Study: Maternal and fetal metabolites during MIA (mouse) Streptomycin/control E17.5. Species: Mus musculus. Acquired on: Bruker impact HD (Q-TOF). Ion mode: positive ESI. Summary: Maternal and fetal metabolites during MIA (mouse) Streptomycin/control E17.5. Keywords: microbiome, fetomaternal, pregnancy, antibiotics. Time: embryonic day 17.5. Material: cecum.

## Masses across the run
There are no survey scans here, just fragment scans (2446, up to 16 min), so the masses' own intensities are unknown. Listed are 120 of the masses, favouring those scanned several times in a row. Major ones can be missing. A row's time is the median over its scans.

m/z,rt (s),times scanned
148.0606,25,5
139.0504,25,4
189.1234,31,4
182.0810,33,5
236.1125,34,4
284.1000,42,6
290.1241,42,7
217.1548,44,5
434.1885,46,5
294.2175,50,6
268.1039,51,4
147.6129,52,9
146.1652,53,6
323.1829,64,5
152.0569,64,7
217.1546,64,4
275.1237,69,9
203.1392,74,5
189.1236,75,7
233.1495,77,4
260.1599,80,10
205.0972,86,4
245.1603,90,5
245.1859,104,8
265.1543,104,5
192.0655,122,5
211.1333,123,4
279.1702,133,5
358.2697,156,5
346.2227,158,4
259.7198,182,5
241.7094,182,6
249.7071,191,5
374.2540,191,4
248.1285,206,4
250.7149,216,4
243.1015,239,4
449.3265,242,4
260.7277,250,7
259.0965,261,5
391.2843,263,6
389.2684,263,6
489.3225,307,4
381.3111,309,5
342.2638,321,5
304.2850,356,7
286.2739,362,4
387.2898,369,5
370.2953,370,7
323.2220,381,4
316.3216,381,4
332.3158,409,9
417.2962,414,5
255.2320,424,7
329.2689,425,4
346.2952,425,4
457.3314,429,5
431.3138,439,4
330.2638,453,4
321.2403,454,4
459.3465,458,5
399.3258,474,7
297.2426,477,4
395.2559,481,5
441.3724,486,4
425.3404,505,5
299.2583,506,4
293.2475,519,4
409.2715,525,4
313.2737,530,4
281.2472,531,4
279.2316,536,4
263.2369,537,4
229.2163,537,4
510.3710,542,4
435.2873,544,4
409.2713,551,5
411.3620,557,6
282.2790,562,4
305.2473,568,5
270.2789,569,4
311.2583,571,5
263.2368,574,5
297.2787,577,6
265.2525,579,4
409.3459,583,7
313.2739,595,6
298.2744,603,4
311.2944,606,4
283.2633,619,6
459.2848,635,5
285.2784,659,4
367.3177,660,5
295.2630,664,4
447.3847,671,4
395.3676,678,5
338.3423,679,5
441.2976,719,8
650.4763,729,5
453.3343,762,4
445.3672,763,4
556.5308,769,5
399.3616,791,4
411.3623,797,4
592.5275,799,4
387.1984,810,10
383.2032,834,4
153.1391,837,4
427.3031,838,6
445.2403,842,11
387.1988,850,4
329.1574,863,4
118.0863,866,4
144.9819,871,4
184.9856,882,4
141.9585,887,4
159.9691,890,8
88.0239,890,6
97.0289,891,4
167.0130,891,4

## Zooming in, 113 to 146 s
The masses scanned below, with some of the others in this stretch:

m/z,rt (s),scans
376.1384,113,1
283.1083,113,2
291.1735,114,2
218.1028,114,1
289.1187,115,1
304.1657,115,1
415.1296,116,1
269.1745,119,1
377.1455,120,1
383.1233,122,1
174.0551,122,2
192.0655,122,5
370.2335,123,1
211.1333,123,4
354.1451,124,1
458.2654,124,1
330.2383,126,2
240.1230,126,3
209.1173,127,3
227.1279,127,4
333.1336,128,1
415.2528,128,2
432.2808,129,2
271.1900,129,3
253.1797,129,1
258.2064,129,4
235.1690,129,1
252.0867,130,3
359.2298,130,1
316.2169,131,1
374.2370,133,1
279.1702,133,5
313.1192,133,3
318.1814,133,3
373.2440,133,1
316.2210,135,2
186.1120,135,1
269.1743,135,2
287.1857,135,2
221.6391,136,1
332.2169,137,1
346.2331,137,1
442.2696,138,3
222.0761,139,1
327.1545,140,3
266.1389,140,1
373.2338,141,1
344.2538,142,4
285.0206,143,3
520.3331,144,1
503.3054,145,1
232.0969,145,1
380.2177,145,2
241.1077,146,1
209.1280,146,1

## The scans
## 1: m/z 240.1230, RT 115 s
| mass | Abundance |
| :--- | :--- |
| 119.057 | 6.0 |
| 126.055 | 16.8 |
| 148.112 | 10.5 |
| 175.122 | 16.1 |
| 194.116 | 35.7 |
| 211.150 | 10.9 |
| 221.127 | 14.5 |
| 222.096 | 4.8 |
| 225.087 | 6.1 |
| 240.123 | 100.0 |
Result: Best ion formula, uncertain: C12H18NO4+.

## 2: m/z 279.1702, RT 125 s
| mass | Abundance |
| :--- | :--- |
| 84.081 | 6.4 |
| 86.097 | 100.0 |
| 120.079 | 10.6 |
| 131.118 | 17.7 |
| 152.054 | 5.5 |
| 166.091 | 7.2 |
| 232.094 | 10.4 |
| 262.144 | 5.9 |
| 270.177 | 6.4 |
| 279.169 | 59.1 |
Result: Likely formula C15H22N2O3 ([M+H]+, ion C15H23N2O3+). (p = 0.83) Likely class: Carboxylic acids and derivatives.

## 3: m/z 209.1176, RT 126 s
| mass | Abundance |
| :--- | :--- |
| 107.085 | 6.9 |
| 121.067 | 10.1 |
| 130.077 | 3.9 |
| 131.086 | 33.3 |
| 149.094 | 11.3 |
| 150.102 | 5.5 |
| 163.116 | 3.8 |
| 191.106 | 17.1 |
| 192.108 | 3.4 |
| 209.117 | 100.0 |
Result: The ion is C12H17O3+. (p = 0.94)

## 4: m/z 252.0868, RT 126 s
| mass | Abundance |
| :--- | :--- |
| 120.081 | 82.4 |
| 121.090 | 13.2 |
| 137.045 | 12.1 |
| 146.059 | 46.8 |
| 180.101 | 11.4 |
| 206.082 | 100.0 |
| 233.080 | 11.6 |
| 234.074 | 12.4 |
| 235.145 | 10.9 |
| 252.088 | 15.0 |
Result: Likely formula C12H13NO5 ([M+H]+, ion C12H14NO5+). (p = 0.77).
Possible structures for C12H13NO5 [M+H]+ (probability):
  n-carboxyacetyl-d-phenylalanine, O=C(O)CC(=O)NC(Cc1ccccc1)C(=O)O (0.18)
  2-[(2-methoxy-2-oxoacetyl)amino]-3-phenylpropanoic acid, COC(=O)C(=O)NC(Cc1ccccc1)C(=O)O (in silico) (0.05)
  something else (0.77)

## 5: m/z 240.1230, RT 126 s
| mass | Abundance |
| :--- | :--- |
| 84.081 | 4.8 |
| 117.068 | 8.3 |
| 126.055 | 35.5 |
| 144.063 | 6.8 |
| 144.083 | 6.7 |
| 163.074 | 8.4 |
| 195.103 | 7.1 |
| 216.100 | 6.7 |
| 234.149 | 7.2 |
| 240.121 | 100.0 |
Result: Small ions: 126.055 C6H8NO2+, 84.081 C5H10N+.

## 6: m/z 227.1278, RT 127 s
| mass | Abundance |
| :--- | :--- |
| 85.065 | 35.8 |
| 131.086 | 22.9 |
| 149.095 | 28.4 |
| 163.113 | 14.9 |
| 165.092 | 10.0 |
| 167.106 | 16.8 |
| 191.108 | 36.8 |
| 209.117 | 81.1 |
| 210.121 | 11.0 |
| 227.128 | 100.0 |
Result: [M+H]+ of C12H18O4; probably 12-hydroxyjasmonic acid, O=C(O)CC1CCC(=O)C1CC=CCCO or a near isomer. (p = 0.71).
Possible structures for C12H18O4 [M+H]+ (probability):
  12-hydroxyjasmonic acid, O=C(O)CC1CCC(=O)C1CC=CCCO (0.46)
  4'-hydroxyjasmonic acid, CC(O)C=CCC1C(=O)CCC1CC(=O)O (0.03)
  something else (0.51)

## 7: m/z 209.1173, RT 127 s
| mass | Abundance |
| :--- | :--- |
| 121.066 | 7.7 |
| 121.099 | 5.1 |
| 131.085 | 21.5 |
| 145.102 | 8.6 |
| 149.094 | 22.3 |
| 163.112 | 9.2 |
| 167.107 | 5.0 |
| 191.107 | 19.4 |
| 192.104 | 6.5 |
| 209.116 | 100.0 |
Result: Appears at about the same time as scan 6, and the two masses fit one molecule, C12H18O4, as [M+H]+ there and [M+H-H2O]+ here. That would make the ion C12H17O3+.
Possible structures for C12H16O3 [M+H]+ (probability):
  Oudenone, CCCC1CCC(=C2C(=O)CCC2=O)O1 (0.17)
  something else (0.83)

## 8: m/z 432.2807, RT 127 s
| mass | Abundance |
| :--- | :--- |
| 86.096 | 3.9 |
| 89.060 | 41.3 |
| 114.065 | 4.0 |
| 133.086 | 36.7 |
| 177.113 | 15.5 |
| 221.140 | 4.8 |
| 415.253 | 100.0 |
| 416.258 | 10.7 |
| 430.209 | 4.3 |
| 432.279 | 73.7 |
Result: Likely Nonaethylene glycol, OCCOCCOCCOCCOCCOCCOCCOCCOCCO (C18H38O10, [M+NH4]+). (p = 0.84).
Possible structures for C18H38O10 [M+NH4]+ (probability):
  Nonaethylene glycol, OCCOCCOCCOCCOCCOCCOCCOCCOCCO (0.84)
  something else (0.16)

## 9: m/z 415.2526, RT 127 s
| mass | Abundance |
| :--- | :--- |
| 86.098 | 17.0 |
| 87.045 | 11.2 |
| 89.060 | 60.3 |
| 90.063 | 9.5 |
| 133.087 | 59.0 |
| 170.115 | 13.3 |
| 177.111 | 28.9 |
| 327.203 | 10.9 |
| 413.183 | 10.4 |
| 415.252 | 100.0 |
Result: Appears at about the same time as scan 8, and the two masses fit one molecule, C18H38O10, as [M+NH4]+ there and [M+H]+ here. Going by this scan only: Small ions: 133.087 C6H13O3+. Commonly read as 133.087 (polyethylene glycol unit), though other structures fit.

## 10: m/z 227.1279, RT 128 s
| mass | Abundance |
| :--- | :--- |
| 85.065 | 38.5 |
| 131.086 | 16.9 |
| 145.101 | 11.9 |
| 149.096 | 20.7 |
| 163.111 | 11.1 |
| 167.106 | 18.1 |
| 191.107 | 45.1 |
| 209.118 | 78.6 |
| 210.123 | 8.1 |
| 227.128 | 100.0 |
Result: Formula C12H18O4, ion [M+H]+. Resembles 12-hydroxyjasmonic acid (O=C(O)CC1CCC(=O)C1CC=CCCO) but not peak for peak; possibly an isomer. Belongs to Lipids and lipid-like molecules / Fatty Acyls.

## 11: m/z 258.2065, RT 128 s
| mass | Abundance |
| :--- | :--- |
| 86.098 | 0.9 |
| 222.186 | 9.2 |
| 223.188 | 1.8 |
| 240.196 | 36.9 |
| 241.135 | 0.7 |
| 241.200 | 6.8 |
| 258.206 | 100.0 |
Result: Likely formula C14H27NO3 ([M+H]+, ion C14H28NO3+). (p = 0.93).
Possible structures for C14H27NO3 [M+H]+ (probability):
  CC1NC(CCCCCCCC(=O)O)CCC1O (0.21)
  something else (0.79)

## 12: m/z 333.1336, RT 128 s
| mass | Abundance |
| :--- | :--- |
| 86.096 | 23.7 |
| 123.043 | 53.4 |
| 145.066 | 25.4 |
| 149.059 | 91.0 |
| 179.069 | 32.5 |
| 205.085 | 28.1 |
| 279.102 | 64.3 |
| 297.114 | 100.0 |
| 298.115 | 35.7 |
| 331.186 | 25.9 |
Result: Precursor loses 2 H2O to 297.114, 3 H2O to 279.102. Small ions: 86.096 C5H12N+. Commonly read as 86.096 (leucine or isoleucine immonium), though other structures fit.

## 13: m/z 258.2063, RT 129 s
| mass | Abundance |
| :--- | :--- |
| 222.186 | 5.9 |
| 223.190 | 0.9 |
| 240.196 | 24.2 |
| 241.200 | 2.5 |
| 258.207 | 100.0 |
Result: Likely formula C14H27NO3 ([M+H]+, ion C14H28NO3+). (p = 0.94).
Possible structures for C14H27NO3 [M+H]+ (probability):
  CC1NC(CCCCCCCC(=O)O)CCC1O (0.21)
  something else (0.79)

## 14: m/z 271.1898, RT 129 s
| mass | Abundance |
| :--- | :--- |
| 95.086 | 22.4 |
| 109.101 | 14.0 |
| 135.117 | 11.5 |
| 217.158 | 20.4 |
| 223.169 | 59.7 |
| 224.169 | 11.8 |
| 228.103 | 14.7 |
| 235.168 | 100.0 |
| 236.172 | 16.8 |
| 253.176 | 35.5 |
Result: Best ion formula, uncertain: C15H27O4+. This scan alone may not settle the call.

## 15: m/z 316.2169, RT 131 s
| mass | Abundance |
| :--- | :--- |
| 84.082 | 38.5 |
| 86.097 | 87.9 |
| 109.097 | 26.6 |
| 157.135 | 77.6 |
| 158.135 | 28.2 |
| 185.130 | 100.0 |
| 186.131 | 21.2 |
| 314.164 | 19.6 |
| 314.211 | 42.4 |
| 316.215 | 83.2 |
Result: No confident match or formula.

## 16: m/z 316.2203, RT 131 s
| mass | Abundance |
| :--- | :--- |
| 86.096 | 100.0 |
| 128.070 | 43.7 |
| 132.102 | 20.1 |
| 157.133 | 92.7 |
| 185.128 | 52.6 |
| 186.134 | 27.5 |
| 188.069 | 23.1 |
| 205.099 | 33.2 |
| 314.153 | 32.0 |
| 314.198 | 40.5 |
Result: Small ions: 132.102 C6H14NO2+, 86.096 C5H12N+. Commonly read as 86.096 (leucine or isoleucine immonium), though other structures fit.

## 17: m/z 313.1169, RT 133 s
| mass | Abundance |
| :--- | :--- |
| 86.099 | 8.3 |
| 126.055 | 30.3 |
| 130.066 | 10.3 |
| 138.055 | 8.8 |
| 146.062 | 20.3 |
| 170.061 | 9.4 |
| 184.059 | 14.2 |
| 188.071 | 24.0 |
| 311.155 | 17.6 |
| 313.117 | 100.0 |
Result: Small ions: 138.055 C7H8NO2+, 126.055 C6H8NO2+.

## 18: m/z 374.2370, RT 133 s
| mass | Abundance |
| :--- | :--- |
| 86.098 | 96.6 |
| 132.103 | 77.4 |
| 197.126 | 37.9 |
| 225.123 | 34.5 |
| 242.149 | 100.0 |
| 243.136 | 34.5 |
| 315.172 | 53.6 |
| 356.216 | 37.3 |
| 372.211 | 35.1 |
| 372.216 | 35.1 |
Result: Unknown.

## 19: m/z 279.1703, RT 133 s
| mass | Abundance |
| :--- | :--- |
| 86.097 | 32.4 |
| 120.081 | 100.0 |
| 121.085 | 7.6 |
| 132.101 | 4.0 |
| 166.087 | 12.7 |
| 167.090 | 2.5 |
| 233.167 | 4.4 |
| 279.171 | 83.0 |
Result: Tentatively H-Ile-Phe, CCC(C)C(N)C(=O)NC(Cc1ccccc1)C(=O)O or a related isomer (C15H22N2O3, [M+H]+). (p = 0.69). Likely class: Carboxylic acids and derivatives. This scan alone may not settle the call.
Possible structures for C15H22N2O3 [M+H]+ (probability):
  H-Ile-Phe, CCC(C)C(N)C(=O)NC(Cc1ccccc1)C(=O)O (0.26)
  H-Leu-Phe-OH, CC(C)CC(N)C(=O)NC(Cc1ccccc1)C(=O)O (0.16)
  something else (0.58)

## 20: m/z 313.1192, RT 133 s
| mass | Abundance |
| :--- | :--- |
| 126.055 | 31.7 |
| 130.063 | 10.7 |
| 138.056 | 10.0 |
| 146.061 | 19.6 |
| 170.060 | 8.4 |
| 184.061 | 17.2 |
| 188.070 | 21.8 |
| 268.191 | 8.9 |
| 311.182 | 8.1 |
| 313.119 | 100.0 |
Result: Small ions: 126.055 C6H8NO2+.

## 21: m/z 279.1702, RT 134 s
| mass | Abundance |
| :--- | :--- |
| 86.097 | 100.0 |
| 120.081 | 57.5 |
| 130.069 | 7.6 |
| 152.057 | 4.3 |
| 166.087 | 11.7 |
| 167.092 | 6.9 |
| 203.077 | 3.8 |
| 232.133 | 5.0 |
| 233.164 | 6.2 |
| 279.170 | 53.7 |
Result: Likely formula C15H22N2O3 ([M+H]+, ion C15H23N2O3+). (p = 0.76). Likely class: Carboxylic acids and derivatives. This scan alone may not settle the call.
Possible structures for C15H22N2O3 [M+H]+ (probability):
  H-Ile-Phe, CCC(C)C(N)C(=O)NC(Cc1ccccc1)C(=O)O (0.11)
  H-Leu-Phe-OH, CC(C)CC(N)C(=O)NC(Cc1ccccc1)C(=O)O (0.06)
  something else (0.83)

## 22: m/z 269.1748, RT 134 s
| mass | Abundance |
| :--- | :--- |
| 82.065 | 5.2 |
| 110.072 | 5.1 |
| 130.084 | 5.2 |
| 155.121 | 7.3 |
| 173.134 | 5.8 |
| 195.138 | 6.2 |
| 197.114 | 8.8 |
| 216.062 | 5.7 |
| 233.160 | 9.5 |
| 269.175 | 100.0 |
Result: Best ion formula, uncertain: C15H25O4+.

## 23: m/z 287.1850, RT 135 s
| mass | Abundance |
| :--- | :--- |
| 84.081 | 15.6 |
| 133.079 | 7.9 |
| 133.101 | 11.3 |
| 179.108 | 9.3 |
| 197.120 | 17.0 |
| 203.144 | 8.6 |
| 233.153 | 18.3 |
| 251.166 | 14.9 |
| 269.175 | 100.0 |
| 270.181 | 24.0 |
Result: Precursor loses H2O to 269.175, 3 H2O to 233.153. Small ions: 84.081 C5H10N+. Commonly read as 84.081 (lysine or pipecolate immonium), though other structures fit.

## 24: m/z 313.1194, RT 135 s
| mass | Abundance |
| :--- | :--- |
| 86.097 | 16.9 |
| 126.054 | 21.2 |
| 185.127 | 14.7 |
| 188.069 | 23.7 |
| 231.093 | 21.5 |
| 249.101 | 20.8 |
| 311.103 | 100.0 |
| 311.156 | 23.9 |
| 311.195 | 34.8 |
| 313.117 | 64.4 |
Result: Small ions: 86.097 C5H12N+. Commonly read as 86.097 (leucine or isoleucine immonium), though other structures fit.

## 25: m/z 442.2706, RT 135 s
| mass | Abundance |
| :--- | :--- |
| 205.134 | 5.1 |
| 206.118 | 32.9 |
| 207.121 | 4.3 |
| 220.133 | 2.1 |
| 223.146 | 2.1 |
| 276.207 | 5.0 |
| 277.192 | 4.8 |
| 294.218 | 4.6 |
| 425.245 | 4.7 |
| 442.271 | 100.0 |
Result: Likely formula C25H35N3O4 ([M+H]+, ion C25H36N3O4+). (p = 0.88). Likely class: Phenols.
Possible structures for C25H35N3O4 [M+H]+ (probability):
  NCCCCN(CCCNC(=O)CCc1ccc(O)cc1)C(=O)CCc1ccc(O)cc1 (in silico) (0.11)
  O=C(CCc1ccc(O)cc1)NCCCCNCCCNC(=O)CCc1ccc(O)cc1 (in silico) (0.05)
  something else (0.84)

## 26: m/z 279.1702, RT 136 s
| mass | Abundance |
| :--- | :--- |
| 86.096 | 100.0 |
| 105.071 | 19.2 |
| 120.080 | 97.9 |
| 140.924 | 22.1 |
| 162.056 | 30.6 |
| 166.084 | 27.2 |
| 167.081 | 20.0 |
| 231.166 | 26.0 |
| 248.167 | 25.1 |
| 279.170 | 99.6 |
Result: Likely formula C15H22N2O3 ([M+H]+, ion C15H23N2O3+).

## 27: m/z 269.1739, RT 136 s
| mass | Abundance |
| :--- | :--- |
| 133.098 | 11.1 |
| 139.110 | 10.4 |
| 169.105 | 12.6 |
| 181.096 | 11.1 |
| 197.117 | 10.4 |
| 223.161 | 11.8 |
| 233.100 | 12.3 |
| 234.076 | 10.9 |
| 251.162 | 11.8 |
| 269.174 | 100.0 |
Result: Best ion formula, uncertain: C15H25O4+. This scan alone may not settle the call.

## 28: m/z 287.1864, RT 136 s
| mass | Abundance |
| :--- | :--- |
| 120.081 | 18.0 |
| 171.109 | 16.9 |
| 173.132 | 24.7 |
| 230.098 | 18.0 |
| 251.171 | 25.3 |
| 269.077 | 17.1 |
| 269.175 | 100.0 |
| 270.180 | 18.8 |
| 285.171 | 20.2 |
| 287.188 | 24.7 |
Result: Tentative formulas, best first: C16H23N4O+, score 0.33. Precursor loses H2O to 269.175. Small ions: 120.081 C8H10N+. Commonly read as 120.081 (phenylalanine immonium), though other structures fit.

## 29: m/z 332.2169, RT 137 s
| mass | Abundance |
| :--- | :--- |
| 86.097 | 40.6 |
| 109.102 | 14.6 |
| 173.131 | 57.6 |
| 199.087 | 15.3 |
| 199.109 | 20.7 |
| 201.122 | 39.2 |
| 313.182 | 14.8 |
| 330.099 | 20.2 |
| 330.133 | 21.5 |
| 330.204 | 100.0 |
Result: Small ions: 86.097 C5H12N+. Commonly read as 86.097 (leucine or isoleucine immonium), though other structures fit.

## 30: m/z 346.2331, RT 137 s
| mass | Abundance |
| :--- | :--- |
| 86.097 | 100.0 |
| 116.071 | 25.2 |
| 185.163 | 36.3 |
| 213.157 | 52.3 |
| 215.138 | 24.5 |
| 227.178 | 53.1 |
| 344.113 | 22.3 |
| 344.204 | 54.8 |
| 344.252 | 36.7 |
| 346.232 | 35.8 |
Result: The ion is C16H32N3O5+. This scan alone may not settle the call.

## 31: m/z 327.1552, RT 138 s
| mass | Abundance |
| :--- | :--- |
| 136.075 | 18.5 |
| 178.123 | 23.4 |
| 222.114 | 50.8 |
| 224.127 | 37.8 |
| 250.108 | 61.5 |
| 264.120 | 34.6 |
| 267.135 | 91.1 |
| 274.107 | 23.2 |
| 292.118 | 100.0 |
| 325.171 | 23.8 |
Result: Best ion formula, uncertain: C15H23N2O6+. (p = 0.52)

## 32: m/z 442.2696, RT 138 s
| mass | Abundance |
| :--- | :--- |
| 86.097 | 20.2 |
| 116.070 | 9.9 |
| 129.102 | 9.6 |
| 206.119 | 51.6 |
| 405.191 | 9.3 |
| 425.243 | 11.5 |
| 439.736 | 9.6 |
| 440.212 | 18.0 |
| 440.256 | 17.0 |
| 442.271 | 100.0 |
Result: The ion is C25H36N3O4+. This scan alone may not settle the call.

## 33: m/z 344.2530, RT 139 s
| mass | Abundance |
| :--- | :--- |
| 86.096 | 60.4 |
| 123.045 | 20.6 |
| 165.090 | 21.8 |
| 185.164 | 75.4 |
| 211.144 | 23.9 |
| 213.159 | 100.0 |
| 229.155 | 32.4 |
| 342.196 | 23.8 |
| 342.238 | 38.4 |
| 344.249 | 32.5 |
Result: Likely formula C17H33N3O4 ([M+H]+, ion C17H34N3O4+). (p = 0.95)

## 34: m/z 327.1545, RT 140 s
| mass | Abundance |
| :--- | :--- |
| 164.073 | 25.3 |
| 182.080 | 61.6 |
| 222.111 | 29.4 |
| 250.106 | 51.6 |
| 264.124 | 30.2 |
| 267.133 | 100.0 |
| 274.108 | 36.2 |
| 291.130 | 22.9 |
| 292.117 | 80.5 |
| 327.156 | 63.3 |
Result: Precursor loses H2O + NH3 to 292.117, C2H4O2 to 267.133.

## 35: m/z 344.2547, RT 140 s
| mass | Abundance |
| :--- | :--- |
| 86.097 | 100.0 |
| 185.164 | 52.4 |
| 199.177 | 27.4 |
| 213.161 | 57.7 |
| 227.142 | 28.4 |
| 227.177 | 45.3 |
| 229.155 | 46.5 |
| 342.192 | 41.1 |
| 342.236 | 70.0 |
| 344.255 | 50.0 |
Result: The ion is C17H34N3O4+. This scan alone may not settle the call.

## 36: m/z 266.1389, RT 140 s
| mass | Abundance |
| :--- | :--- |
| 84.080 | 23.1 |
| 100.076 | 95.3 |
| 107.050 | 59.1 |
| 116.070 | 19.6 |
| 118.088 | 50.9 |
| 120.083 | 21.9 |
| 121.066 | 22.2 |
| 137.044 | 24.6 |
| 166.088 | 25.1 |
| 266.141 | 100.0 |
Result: Small ions: 116.070 C5H10NO2+, 107.050 C7H7O+, 100.076 C5H10NO+.

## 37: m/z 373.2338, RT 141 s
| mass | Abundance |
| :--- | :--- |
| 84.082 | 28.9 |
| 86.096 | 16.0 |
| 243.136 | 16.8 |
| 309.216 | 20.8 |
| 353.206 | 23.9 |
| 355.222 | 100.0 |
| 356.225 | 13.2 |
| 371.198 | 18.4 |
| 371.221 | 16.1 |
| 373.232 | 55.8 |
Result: Tentative formulas, best first: C18H33N2O6+, score 0.49. Precursor loses H2O to 355.222. Small ions: 86.096 C5H12N+. Commonly read as 86.096 (leucine or isoleucine immonium), though other structures fit.

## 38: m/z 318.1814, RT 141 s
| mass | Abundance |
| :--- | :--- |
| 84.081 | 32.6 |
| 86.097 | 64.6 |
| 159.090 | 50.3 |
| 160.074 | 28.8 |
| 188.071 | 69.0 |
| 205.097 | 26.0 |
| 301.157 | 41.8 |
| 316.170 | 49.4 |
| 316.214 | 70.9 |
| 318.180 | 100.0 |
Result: Best ion formula, uncertain: C17H24N3O3+.

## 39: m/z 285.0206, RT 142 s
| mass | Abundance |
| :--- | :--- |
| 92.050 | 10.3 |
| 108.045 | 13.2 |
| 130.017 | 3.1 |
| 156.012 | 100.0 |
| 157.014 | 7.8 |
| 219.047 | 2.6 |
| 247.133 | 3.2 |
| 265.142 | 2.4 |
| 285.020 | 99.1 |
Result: Tentatively Sulfachloropyridazine, Nc1ccc(S(=O)(=O)Nc2ccc(Cl)nn2)cc1 (C10H9ClN4O2S, [M+H]+). (p = 0.60). Likely class: Benzene and substituted derivatives.
Possible structures for C10H9ClN4O2S [M+H]+ (probability):
  Sulfachloropyridazine, Nc1ccc(S(=O)(=O)Nc2ccc(Cl)nn2)cc1 (0.60)
  Sulfaclozine, Nc1ccc(S(=O)(=O)Nc2cncc(Cl)n2)cc1 (0.04)
  something else (0.36)

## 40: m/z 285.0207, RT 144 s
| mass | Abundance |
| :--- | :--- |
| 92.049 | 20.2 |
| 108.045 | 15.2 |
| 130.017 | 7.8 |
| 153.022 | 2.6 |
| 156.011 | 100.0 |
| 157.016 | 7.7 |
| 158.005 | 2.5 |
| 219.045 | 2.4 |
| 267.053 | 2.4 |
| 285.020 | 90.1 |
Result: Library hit: Sulfachloropyridazine; C10H9ClN4O2S; [M+H]+; Nc1ccc(S(=O)(=O)Nc2ccc(Cl)nn2)cc1. Could also be Sulfaclozine (Nc1ccc(S(=O)(=O)Nc2cncc(Cl)n2)cc1).

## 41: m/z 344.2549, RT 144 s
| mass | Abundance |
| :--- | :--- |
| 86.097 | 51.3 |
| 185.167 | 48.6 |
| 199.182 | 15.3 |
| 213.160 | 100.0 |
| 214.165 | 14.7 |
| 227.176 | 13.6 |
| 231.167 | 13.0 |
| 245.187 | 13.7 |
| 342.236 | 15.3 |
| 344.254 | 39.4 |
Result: Likely formula C17H33N3O4 ([M+H]+, ion C17H34N3O4+). This scan alone may not settle the call. (p = 0.85)

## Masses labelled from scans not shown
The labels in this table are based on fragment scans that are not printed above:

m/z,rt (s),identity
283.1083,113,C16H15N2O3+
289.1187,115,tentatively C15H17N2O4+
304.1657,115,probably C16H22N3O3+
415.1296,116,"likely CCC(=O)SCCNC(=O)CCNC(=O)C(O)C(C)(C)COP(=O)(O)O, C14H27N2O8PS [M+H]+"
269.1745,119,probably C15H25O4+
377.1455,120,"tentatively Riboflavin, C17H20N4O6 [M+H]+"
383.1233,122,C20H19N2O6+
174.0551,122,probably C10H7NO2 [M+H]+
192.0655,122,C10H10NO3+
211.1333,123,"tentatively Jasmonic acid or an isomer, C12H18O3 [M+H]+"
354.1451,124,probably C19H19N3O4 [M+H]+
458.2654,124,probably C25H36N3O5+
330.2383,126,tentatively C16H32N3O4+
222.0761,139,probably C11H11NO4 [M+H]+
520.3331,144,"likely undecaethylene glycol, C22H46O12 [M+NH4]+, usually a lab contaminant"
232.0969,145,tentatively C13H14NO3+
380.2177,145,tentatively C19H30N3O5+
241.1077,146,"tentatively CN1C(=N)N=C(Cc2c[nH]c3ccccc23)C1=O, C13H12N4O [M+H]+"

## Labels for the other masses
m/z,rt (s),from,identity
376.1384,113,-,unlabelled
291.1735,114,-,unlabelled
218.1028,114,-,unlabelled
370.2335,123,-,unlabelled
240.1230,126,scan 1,tentatively C12H18NO4+
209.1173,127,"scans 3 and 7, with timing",probably [M+H-H2O]+ of the molecule that gives 227.1279 (likely 12-hydroxyjasmonic acid or an isomer)
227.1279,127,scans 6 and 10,"likely 12-hydroxyjasmonic acid or an isomer, C12H18O4 [M+H]+"
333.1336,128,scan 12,unlabelled
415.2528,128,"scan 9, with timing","probably [M+H]+ of the molecule that gives 432.2808 (likely Nonaethylene glycol), usually a lab contaminant"
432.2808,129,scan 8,"likely Nonaethylene glycol, C18H38O10 [M+NH4]+, usually a lab contaminant"
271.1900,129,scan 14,tentatively C15H27O4+
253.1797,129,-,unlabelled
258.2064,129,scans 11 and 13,probably C14H27NO3 [M+H]+
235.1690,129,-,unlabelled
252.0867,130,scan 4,probably C12H13NO5 [M+H]+
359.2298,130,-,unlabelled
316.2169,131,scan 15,unlabelled
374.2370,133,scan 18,unlabelled
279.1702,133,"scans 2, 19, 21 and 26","tentatively H-Ile-Phe or an isomer, C15H22N2O3 [M+H]+"
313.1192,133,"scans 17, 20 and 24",unlabelled
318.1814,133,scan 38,tentatively C17H24N3O3+
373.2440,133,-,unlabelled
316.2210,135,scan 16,unlabelled
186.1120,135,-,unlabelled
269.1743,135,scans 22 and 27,tentatively C15H25O4+
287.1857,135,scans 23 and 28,unlabelled
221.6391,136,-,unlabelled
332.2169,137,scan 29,unlabelled
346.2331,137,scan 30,probably C16H32N3O5+
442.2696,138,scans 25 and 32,probably C25H35N3O4 [M+H]+
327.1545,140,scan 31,tentatively C15H23N2O6+
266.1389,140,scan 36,unlabelled
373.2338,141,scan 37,unlabelled
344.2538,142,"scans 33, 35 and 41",probably C17H33N3O4 [M+H]+
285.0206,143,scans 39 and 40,"putatively Sulfachloropyridazine or an isomer, C10H9ClN4O2S [M+H]+, often an added standard"
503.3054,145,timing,"probably [M+H]+ of the molecule that gives 520.3331 (likely undecaethylene glycol), usually a lab contaminant"
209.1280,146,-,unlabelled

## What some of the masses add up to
- At 127 s, 2 masses probably come from one molecule, likely 12-hydroxyjasmonic acid or an isomer (C12H18O4): 227.1279 [M+H]+ and 209.1173 [M+H-H2O]+.
- At 129 s, 2 masses probably come from one molecule, likely Nonaethylene glycol (C18H38O10), usually a lab contaminant: 432.2808 [M+NH4]+ and 415.2528 [M+H]+.
- At 144 s, 2 masses probably come from one molecule, likely undecaethylene glycol (C22H46O12), usually a lab contaminant: 520.3331 [M+NH4]+ and 503.3054 [M+H]+.